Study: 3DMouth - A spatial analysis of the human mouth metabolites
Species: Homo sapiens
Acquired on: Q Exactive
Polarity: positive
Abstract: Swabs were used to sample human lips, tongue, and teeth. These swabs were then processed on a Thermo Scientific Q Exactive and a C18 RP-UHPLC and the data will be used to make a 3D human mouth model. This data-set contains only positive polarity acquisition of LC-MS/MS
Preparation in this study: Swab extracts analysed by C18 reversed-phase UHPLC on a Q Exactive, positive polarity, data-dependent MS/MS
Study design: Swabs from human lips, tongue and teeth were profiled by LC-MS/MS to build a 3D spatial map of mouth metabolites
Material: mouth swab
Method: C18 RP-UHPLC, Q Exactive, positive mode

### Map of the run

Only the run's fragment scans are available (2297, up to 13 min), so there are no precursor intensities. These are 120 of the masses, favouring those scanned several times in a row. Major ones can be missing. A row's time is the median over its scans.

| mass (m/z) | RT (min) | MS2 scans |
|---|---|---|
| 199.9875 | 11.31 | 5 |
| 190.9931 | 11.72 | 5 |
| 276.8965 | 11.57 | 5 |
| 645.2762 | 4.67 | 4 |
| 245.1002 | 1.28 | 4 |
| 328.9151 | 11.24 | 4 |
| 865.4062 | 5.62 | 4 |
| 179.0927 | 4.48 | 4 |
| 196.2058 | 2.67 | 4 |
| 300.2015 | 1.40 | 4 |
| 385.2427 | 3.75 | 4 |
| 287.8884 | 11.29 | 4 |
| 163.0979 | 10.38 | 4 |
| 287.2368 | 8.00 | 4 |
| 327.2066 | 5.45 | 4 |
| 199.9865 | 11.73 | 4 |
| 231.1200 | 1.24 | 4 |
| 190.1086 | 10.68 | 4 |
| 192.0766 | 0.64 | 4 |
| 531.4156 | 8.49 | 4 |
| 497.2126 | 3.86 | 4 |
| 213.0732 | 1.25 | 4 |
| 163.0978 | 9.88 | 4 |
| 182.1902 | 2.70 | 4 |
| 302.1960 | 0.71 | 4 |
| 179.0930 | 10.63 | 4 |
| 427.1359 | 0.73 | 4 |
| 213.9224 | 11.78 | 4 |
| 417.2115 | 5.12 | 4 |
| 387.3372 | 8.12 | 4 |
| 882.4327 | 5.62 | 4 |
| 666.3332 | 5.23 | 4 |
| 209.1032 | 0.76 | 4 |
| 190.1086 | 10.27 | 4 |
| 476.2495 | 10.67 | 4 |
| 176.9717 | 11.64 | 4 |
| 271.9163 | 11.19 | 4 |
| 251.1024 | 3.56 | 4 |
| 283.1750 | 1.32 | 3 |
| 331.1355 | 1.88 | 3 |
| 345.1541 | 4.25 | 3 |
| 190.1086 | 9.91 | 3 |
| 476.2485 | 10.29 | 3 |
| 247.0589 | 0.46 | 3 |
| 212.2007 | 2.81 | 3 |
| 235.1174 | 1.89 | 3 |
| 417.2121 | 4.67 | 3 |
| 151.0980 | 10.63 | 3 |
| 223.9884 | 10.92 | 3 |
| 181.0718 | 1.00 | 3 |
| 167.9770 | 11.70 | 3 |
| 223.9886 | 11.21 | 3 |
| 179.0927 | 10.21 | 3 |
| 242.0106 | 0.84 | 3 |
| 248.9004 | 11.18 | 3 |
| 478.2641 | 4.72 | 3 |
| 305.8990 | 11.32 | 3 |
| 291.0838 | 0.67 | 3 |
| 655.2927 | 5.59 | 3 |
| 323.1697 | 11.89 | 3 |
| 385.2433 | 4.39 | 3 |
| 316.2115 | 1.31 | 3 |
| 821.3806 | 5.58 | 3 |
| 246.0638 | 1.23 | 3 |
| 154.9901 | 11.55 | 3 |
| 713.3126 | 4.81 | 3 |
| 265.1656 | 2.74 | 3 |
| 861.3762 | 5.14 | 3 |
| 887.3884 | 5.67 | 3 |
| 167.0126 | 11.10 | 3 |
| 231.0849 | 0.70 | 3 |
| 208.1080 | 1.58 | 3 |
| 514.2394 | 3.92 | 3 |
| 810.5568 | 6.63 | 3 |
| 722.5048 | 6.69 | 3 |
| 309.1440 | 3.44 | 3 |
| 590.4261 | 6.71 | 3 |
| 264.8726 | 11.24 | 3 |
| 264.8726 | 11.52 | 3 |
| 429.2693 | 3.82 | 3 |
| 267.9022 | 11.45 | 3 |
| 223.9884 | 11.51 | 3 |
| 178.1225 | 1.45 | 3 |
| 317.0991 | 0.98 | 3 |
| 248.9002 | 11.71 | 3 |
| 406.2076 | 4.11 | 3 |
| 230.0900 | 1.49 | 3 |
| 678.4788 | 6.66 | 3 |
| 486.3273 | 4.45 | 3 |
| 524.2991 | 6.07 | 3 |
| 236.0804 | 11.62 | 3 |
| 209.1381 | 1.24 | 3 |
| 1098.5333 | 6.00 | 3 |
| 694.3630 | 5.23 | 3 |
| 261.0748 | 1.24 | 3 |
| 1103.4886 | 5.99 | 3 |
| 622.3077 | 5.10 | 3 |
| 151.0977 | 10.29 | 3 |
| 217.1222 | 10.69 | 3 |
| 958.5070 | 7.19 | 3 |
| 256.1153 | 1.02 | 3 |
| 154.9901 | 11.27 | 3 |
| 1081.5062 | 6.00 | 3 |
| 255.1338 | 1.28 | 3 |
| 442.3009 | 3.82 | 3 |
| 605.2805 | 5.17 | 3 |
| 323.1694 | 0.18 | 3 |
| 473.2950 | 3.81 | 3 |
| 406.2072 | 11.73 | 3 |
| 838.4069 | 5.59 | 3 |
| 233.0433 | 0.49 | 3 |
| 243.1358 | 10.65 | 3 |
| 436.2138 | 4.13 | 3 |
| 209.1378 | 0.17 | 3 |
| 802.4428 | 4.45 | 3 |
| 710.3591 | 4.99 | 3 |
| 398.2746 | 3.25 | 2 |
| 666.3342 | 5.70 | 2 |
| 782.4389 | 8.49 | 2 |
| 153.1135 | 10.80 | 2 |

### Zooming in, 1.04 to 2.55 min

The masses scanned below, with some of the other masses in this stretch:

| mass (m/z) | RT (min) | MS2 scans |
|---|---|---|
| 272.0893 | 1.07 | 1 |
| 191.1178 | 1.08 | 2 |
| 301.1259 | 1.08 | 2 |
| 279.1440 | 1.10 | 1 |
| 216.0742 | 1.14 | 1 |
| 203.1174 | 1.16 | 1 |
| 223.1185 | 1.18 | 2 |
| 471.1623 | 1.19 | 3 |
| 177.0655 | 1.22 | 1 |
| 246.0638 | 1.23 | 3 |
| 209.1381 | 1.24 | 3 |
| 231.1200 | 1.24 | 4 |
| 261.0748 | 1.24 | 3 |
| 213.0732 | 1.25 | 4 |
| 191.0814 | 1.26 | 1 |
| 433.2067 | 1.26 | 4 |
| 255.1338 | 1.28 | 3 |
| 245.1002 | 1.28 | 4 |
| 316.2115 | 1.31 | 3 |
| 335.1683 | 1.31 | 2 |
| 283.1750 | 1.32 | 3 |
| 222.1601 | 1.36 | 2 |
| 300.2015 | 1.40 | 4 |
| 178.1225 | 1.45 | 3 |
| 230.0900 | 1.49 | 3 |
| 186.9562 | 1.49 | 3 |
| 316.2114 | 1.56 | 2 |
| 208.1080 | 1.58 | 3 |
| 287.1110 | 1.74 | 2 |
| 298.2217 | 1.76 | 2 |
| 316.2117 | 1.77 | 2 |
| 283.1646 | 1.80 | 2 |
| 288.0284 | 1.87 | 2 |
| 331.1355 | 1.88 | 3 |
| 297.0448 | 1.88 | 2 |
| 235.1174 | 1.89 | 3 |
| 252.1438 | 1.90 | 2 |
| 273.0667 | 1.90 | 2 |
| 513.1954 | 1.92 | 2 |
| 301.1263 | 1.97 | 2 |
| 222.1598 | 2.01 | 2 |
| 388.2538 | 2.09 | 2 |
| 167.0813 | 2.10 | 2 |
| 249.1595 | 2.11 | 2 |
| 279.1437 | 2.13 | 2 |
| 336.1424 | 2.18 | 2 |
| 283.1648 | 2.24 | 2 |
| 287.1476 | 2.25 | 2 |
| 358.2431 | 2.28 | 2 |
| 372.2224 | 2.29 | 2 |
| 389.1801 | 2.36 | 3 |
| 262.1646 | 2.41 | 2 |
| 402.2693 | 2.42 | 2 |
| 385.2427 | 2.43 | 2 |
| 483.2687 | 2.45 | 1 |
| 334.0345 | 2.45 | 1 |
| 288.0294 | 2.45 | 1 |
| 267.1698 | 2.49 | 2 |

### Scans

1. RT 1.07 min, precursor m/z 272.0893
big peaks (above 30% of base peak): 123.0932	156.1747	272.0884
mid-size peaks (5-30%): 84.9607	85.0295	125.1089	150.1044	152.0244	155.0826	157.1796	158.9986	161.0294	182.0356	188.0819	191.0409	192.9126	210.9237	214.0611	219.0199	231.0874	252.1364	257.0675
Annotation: By mass alone: 85.0295 C4H5O2+.

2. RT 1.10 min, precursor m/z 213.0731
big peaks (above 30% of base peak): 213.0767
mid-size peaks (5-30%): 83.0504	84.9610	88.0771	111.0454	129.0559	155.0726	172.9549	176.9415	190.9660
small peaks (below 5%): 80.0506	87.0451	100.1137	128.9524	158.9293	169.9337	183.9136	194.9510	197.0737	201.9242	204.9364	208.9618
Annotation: By mass alone: 87.0451 C4H7O2+.

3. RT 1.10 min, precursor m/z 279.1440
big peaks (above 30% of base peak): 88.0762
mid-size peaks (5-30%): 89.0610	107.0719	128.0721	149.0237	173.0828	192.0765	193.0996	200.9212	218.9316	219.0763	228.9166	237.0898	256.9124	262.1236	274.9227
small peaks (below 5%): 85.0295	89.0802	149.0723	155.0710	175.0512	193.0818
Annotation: Ion C13H19N4O3+, likely [M+H]+ of C13H18N4O3; structure open.
Annotated peaks: 219.0763 C11H11N2O3+ (C2H8N2 lost); 193.0996 C10H13N2O2+ (C3H6N2O lost); 192.0765 C9H10N3O2+ (C4H9NO lost); 149.0237 C8H5O3+ (C5H14N4 lost); 128.0721 C6H10NO2+ (C7H9N3O lost); 107.0719 C4H11O3+ (C9H8N4 lost); 88.0762 C4H10NO+ (C9H9N3O2 lost)

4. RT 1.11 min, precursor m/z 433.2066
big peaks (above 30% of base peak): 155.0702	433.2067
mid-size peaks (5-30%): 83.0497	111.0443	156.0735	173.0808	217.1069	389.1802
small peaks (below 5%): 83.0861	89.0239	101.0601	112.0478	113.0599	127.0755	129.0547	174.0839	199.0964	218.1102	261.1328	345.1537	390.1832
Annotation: [M+H]+ of C20H32O10; best candidate, uncertain: 1,4,7,14,17,20-hexaoxacyclohexacosane-8,13,21,26-tetrone, O=C1CCCCC(=O)OCCOCCOC(=O)CCCCC(=O)OCCOCCO1. Likely class: Carboxylic acids and derivatives.
Annotated peaks: 433.2067 C20H33O10+ precursor; 389.1802 C18H29O9+ (C2H4O lost); 217.1069 C10H17O5+; 129.0547 C6H9O3+; 127.0755 C7H11O2+; 111.0443 C6H7O2+; 83.0497 C5H7O+
Candidates for C20H32O10 [M+H]+, with the chance of each: 1,4,7,14,17,20-hexaoxacyclohexacosane-8,13,21,26-tetrone, O=C1CCCCC(=O)OCCOCCOC(=O)CCCCC(=O)OCCOCCO1 0.67; none of these 0.33

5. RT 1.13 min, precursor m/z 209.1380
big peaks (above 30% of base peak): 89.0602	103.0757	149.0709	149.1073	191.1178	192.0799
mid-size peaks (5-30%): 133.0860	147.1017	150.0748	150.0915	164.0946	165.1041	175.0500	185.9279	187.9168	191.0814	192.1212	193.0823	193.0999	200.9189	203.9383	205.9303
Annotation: [M+H]+ of C9H20O5, probably COCCOCCOCCOCCO. Some main peaks are unassigned, so the spectrum may be mixed.

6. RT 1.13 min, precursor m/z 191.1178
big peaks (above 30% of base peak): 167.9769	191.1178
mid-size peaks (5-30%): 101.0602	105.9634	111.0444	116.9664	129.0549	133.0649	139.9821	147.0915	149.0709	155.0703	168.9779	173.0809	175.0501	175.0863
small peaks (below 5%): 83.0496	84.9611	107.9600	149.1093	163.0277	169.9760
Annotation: Tentative composition C11H15N2O+. A better scan would help confirm this.

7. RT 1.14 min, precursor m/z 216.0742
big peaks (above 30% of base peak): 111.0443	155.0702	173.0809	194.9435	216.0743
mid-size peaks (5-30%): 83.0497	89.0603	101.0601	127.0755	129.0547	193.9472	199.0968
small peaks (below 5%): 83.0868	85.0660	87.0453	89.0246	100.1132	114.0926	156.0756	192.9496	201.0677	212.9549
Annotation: Ion formula C9H11N3NaO2+; adduct and structure open. Another ion of the same compound would help confirm this.

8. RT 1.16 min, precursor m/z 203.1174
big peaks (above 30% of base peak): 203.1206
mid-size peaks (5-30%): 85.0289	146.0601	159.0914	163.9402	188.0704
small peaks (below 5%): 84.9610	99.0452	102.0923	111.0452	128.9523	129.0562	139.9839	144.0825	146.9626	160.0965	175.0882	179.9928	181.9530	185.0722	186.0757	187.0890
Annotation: Ion formula C12H15N2O+; adduct and structure open. A better scan would help confirm this.

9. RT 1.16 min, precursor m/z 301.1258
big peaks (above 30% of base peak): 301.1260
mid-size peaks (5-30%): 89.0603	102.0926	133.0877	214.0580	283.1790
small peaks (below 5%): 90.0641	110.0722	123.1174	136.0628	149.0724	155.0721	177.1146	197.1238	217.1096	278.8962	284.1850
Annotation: Comes out with scan 3, and together they fit one molecule, C13H18N4O3, as [M+H]+ there and [M+Na]+ here. So this ion is probably C13H18N4NaO3+.
Annotated peaks: 301.1260 C13H18N4NaO3+ precursor; 217.1096 C11H13N4O+ (C2H5NaO2 lost); 214.0580 C9H9N3NaO2+ (C4H9NO lost); 149.0724 C8H9N2O+ (C5H9N2NaO2 lost); 123.1174 C9H15+ (C4H3N4NaO3 lost); 110.0722 C5H8N3+ (C8H10NNaO3 lost); 102.0926 C5H12NO+ (C8H6N3NaO2 lost)

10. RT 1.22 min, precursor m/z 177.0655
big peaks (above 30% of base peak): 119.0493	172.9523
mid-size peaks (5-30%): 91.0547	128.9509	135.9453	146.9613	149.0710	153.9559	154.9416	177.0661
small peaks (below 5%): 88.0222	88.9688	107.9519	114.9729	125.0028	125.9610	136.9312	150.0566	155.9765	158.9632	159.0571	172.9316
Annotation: Ion C9H9N2O2+, likely [M+H]+ of C9H8N2O2; structure open. Some main peaks are unassigned, so the spectrum may be mixed.

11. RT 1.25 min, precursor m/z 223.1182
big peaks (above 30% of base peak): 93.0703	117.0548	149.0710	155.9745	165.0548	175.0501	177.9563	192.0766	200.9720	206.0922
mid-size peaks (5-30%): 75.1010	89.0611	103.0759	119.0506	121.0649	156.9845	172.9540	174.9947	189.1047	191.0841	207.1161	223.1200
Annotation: Ion formula C9H19O6+; adduct and structure open. A better scan would help confirm this. Some main peaks are unassigned, so the spectrum may be mixed.

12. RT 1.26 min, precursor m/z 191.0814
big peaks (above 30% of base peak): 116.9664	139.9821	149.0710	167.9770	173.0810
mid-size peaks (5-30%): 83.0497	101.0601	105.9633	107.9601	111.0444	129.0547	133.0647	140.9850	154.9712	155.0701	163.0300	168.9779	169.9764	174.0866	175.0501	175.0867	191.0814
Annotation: Tentative composition C10H11N2O2+. Another ion of the same compound would help confirm this. Some main peaks are unassigned, so the spectrum may be mixed.

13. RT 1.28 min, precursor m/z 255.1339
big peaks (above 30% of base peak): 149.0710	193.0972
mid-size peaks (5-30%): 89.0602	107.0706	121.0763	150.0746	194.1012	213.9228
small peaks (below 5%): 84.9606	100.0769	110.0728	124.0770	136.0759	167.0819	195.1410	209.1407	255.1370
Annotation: [M+H]+ of C12H18N2O4; a weak lead is Cc1ccc(NC(=O)OCCOCCO)cc1N or something close to it. Likely class: Benzene and substituted derivatives.
Annotated peaks: 255.1370 C12H19N2O4+ precursor; 193.0972 C10H13N2O2+ (C2H6O2 lost); 149.0710 C8H9N2O+ (C4H10O3 lost); 136.0759 C8H10NO+ (C4H9NO3 lost); 121.0763 C7H9N2+ (C5H10O4 lost); 107.0706 C4H11O3+ (C8H8N2O lost); 89.0602 C4H9O2+ (C8H10N2O2 lost)
Candidates for C12H18N2O4 [M+H]+, with the chance of each: Cc1ccc(NC(=O)OCCOCCO)cc1N 0.39; Cc1ccc(N)cc1NC(=O)OCCOCCO 0.21; Cc1c(N)cccc1NC(=O)OCCOCCO 0.15; none of these 0.25

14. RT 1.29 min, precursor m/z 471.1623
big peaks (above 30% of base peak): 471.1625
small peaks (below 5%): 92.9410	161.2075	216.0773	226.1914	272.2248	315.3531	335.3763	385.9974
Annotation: Ion formula C20H32KO10+; adduct and structure open. Another ion of the same compound would help confirm this.

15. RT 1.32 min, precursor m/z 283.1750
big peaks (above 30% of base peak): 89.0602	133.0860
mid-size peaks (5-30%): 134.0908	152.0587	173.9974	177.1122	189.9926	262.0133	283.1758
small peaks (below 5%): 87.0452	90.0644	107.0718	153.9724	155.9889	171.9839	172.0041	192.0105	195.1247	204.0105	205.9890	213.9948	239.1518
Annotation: [M+H]+ of C12H26O7; best candidate, uncertain: Hexaethylene glycol, OCCOCCOCCOCCOCCOCCO.
Annotated peaks: 283.1758 C12H27O7+ precursor; 177.1122 C8H17O4+ (C4H10O3 lost); 107.0718 C4H11O3+ (C8H16O4 lost); 89.0602 C4H9O2+ (C8H18O5 lost)
Candidates for C12H26O7 [M+H]+, with the chance of each: Hexaethylene glycol, OCCOCCOCCOCCOCCOCCO 0.69; none of these 0.31

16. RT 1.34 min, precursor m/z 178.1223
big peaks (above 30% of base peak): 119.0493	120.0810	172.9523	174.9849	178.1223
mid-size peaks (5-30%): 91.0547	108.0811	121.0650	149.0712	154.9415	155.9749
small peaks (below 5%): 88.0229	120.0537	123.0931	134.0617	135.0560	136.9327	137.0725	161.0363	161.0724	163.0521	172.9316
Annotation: Ion formula C11H16NO+; adduct and structure open.

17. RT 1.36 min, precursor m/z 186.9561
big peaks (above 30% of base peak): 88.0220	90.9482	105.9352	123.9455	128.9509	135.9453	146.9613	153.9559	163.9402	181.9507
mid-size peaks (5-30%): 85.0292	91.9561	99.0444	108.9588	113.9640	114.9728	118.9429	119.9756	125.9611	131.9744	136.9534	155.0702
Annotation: Reads as inorganic or metal-containing ion.

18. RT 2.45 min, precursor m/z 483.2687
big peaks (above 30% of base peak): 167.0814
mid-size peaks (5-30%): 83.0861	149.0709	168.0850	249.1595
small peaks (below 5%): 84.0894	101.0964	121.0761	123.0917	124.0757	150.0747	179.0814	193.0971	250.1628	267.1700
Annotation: By mass alone: 83.0861 C6H11+. Formula candidates: C28H39N2O3S+, score 0.10.

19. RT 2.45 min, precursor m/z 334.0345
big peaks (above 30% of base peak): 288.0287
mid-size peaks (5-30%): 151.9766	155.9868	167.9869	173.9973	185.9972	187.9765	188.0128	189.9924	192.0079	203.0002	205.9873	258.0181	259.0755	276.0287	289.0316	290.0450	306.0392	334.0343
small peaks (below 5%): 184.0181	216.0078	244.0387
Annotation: Likely iron adduct ion: FeC11H18O8+.

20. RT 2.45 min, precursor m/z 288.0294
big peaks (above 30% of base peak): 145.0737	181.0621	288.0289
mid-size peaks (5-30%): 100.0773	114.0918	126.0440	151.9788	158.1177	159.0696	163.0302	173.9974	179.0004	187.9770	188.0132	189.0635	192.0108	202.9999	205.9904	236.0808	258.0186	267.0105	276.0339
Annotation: Not annotated.

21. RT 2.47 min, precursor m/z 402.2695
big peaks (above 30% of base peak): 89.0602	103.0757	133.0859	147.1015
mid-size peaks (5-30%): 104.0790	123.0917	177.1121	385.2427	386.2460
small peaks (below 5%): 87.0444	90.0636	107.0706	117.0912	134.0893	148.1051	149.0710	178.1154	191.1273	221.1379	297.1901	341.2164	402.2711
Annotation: [M+NH4]+ of C17H36O9, probably COCCOCCOCCOCCOCCOCCOCCOCCO. Likely class: Organooxygen compounds.
Annotated peaks: 402.2711 C17H40NO9+ precursor; 385.2427 C17H37O9+ (NH3 lost); 177.1121 C8H17O4+; 147.1015 C7H15O3+; 103.0757 C5H11O2+; 89.0602 C4H9O2+
Candidates for C17H36O9 [M+NH4]+, with the chance of each: COCCOCCOCCOCCOCCOCCOCCOCCO 0.77; none of these 0.23

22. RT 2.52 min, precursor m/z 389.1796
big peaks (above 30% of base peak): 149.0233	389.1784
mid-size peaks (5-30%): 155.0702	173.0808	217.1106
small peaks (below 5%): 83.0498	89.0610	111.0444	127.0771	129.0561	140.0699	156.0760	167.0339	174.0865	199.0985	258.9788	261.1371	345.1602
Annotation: [M+H]+ of C18H28O9; best candidate, uncertain: 1,4,7,14,17-pentaoxacyclotricosane-8,13,18,23-tetrone, O=C1CCCCC(=O)OCCOC(=O)CCCCC(=O)OCCOCCO1.
Annotated peaks: 389.1784 C18H29O9+ precursor; 167.0339 C8H7O4+; 149.0233 C8H5O3+; 127.0771 C7H11O2+; 111.0444 C6H7O2+; 89.0610 C4H9O2+; 83.0498 C5H7O+
Candidates for C18H28O9 [M+H]+, with the chance of each: 1,4,7,14,17-pentaoxacyclotricosane-8,13,18,23-tetrone, O=C1CCCCC(=O)OCCOC(=O)CCCCC(=O)OCCOCCO1 0.64; none of these 0.36

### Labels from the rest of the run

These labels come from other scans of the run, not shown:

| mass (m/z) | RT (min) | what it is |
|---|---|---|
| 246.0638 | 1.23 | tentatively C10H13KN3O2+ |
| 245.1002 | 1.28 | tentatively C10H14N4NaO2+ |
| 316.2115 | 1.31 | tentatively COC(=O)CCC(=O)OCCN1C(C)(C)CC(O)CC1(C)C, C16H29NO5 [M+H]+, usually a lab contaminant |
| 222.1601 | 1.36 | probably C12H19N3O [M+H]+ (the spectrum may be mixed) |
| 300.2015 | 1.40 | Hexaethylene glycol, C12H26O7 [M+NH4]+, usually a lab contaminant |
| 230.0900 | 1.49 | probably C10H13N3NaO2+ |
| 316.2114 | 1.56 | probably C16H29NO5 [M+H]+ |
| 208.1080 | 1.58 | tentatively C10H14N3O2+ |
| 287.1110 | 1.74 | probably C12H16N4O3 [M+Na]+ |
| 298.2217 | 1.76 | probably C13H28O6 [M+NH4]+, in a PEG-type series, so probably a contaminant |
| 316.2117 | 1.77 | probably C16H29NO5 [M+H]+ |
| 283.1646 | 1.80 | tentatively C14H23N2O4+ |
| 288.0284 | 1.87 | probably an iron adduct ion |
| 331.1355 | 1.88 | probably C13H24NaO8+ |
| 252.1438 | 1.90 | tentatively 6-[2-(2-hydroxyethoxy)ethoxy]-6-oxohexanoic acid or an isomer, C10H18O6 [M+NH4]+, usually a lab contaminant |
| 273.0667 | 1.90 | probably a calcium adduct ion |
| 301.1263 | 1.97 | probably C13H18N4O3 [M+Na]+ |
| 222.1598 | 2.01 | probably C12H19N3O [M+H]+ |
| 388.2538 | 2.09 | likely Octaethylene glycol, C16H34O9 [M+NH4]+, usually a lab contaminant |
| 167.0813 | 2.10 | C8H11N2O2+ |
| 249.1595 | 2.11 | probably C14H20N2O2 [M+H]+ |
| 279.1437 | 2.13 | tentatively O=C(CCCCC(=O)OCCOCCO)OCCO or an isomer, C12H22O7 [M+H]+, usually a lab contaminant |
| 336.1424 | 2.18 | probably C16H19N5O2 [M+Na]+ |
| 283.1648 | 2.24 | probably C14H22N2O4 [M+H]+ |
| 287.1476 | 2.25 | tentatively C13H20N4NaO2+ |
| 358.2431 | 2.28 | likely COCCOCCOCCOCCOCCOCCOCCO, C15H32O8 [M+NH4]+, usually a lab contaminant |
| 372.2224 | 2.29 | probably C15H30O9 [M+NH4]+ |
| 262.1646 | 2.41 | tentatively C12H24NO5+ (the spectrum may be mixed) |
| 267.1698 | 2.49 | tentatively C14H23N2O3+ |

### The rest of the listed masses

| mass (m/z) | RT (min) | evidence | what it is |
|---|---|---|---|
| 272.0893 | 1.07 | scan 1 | unknown |
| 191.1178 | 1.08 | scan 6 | tentatively C11H15N2O+ |
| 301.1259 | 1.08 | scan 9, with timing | probably [M+Na]+ of the molecule that gives 279.1440 (C13H18N4O3) |
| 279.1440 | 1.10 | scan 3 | probably C13H18N4O3 [M+H]+ |
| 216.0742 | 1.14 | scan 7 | probably C9H11N3NaO2+ |
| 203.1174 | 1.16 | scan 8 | probably C12H15N2O+ |
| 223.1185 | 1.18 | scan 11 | probably C9H19O6+ (the spectrum may be mixed) |
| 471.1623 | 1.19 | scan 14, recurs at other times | probably C20H32KO10+ (perhaps background, or a peak's tail) |
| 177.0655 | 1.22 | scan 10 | probably C9H8N2O2 [M+H]+ (the spectrum may be mixed) |
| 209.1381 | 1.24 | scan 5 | likely COCCOCCOCCOCCO, C9H20O5 [M+H]+ (the spectrum may be mixed), usually a lab contaminant |
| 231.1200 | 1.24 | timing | probably [M+Na]+ of the molecule that gives 209.1381 (likely COCCOCCOCCOCCO), usually a lab contaminant |
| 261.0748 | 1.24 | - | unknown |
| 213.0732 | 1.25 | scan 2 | unknown |
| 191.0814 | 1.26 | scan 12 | tentatively C10H11N2O2+ (the spectrum may be mixed) |
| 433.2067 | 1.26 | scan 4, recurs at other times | tentatively 1,4,7,14,17,20-hexaoxacyclohexacosane-8,13,21,26-tetrone, C20H32O10 [M+H]+, usually a lab contaminant (perhaps background, or a peak's tail) |
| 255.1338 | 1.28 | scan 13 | tentatively Cc1ccc(NC(=O)OCCOCCO)cc1N or an isomer, C12H18N2O4 [M+H]+ |
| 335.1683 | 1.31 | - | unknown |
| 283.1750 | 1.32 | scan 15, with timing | probably [M+H]+ of the molecule that gives 300.2015 (Hexaethylene glycol), usually a lab contaminant |
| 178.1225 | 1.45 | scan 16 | probably C11H16NO+ |
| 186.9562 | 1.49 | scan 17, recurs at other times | probably an inorganic or metal-containing ion (perhaps background, or a peak's tail) |
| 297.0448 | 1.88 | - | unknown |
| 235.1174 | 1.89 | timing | probably [M+H]+ of the molecule that gives 252.1438 (C10H18O6), usually a lab contaminant |
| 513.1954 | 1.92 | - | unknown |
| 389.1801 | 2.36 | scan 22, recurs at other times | tentatively 1,4,7,14,17-pentaoxacyclotricosane-8,13,18,23-tetrone, C18H28O9 [M+H]+, usually a lab contaminant (perhaps background, or a peak's tail) |
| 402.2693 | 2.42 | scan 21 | likely COCCOCCOCCOCCOCCOCCOCCOCCO, C17H36O9 [M+NH4]+, usually a lab contaminant |
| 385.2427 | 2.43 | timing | probably [M+H]+ of the molecule that gives 402.2693 (likely COCCOCCOCCOCCOCCOCCOCCOCCO), usually a lab contaminant |
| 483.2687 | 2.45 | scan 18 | unknown |
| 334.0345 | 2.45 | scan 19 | probably an iron adduct ion |
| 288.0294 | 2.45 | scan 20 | unknown |

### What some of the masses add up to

- At 1.10 min, 2 masses probably come from one molecule, C13H18N4O3: 279.1440 [M+H]+ and 301.1259 [M+Na]+.
- At 1.24 min, 2 masses probably come from one molecule, likely COCCOCCOCCOCCO (C9H20O5), usually a lab contaminant: 209.1381 [M+H]+ and 231.1200 [M+Na]+.
- At 1.40 min, 2 masses probably come from one molecule, Hexaethylene glycol (C12H26O7), usually a lab contaminant: 300.2015 [M+NH4]+ and 283.1750 [M+H]+.
- At 1.90 min, 2 masses probably come from one molecule, tentatively 6-[2-(2-hydroxyethoxy)ethoxy]-6-oxohexanoic acid or an isomer (C10H18O6), usually a lab contaminant: 252.1438 [M+NH4]+ and 235.1174 [M+H]+.
- At 2.42 min, 2 masses probably come from one molecule, likely COCCOCCOCCOCCOCCOCCOCCOCCO (C17H36O9), usually a lab contaminant: 402.2693 [M+NH4]+ and 385.2427 [M+H]+.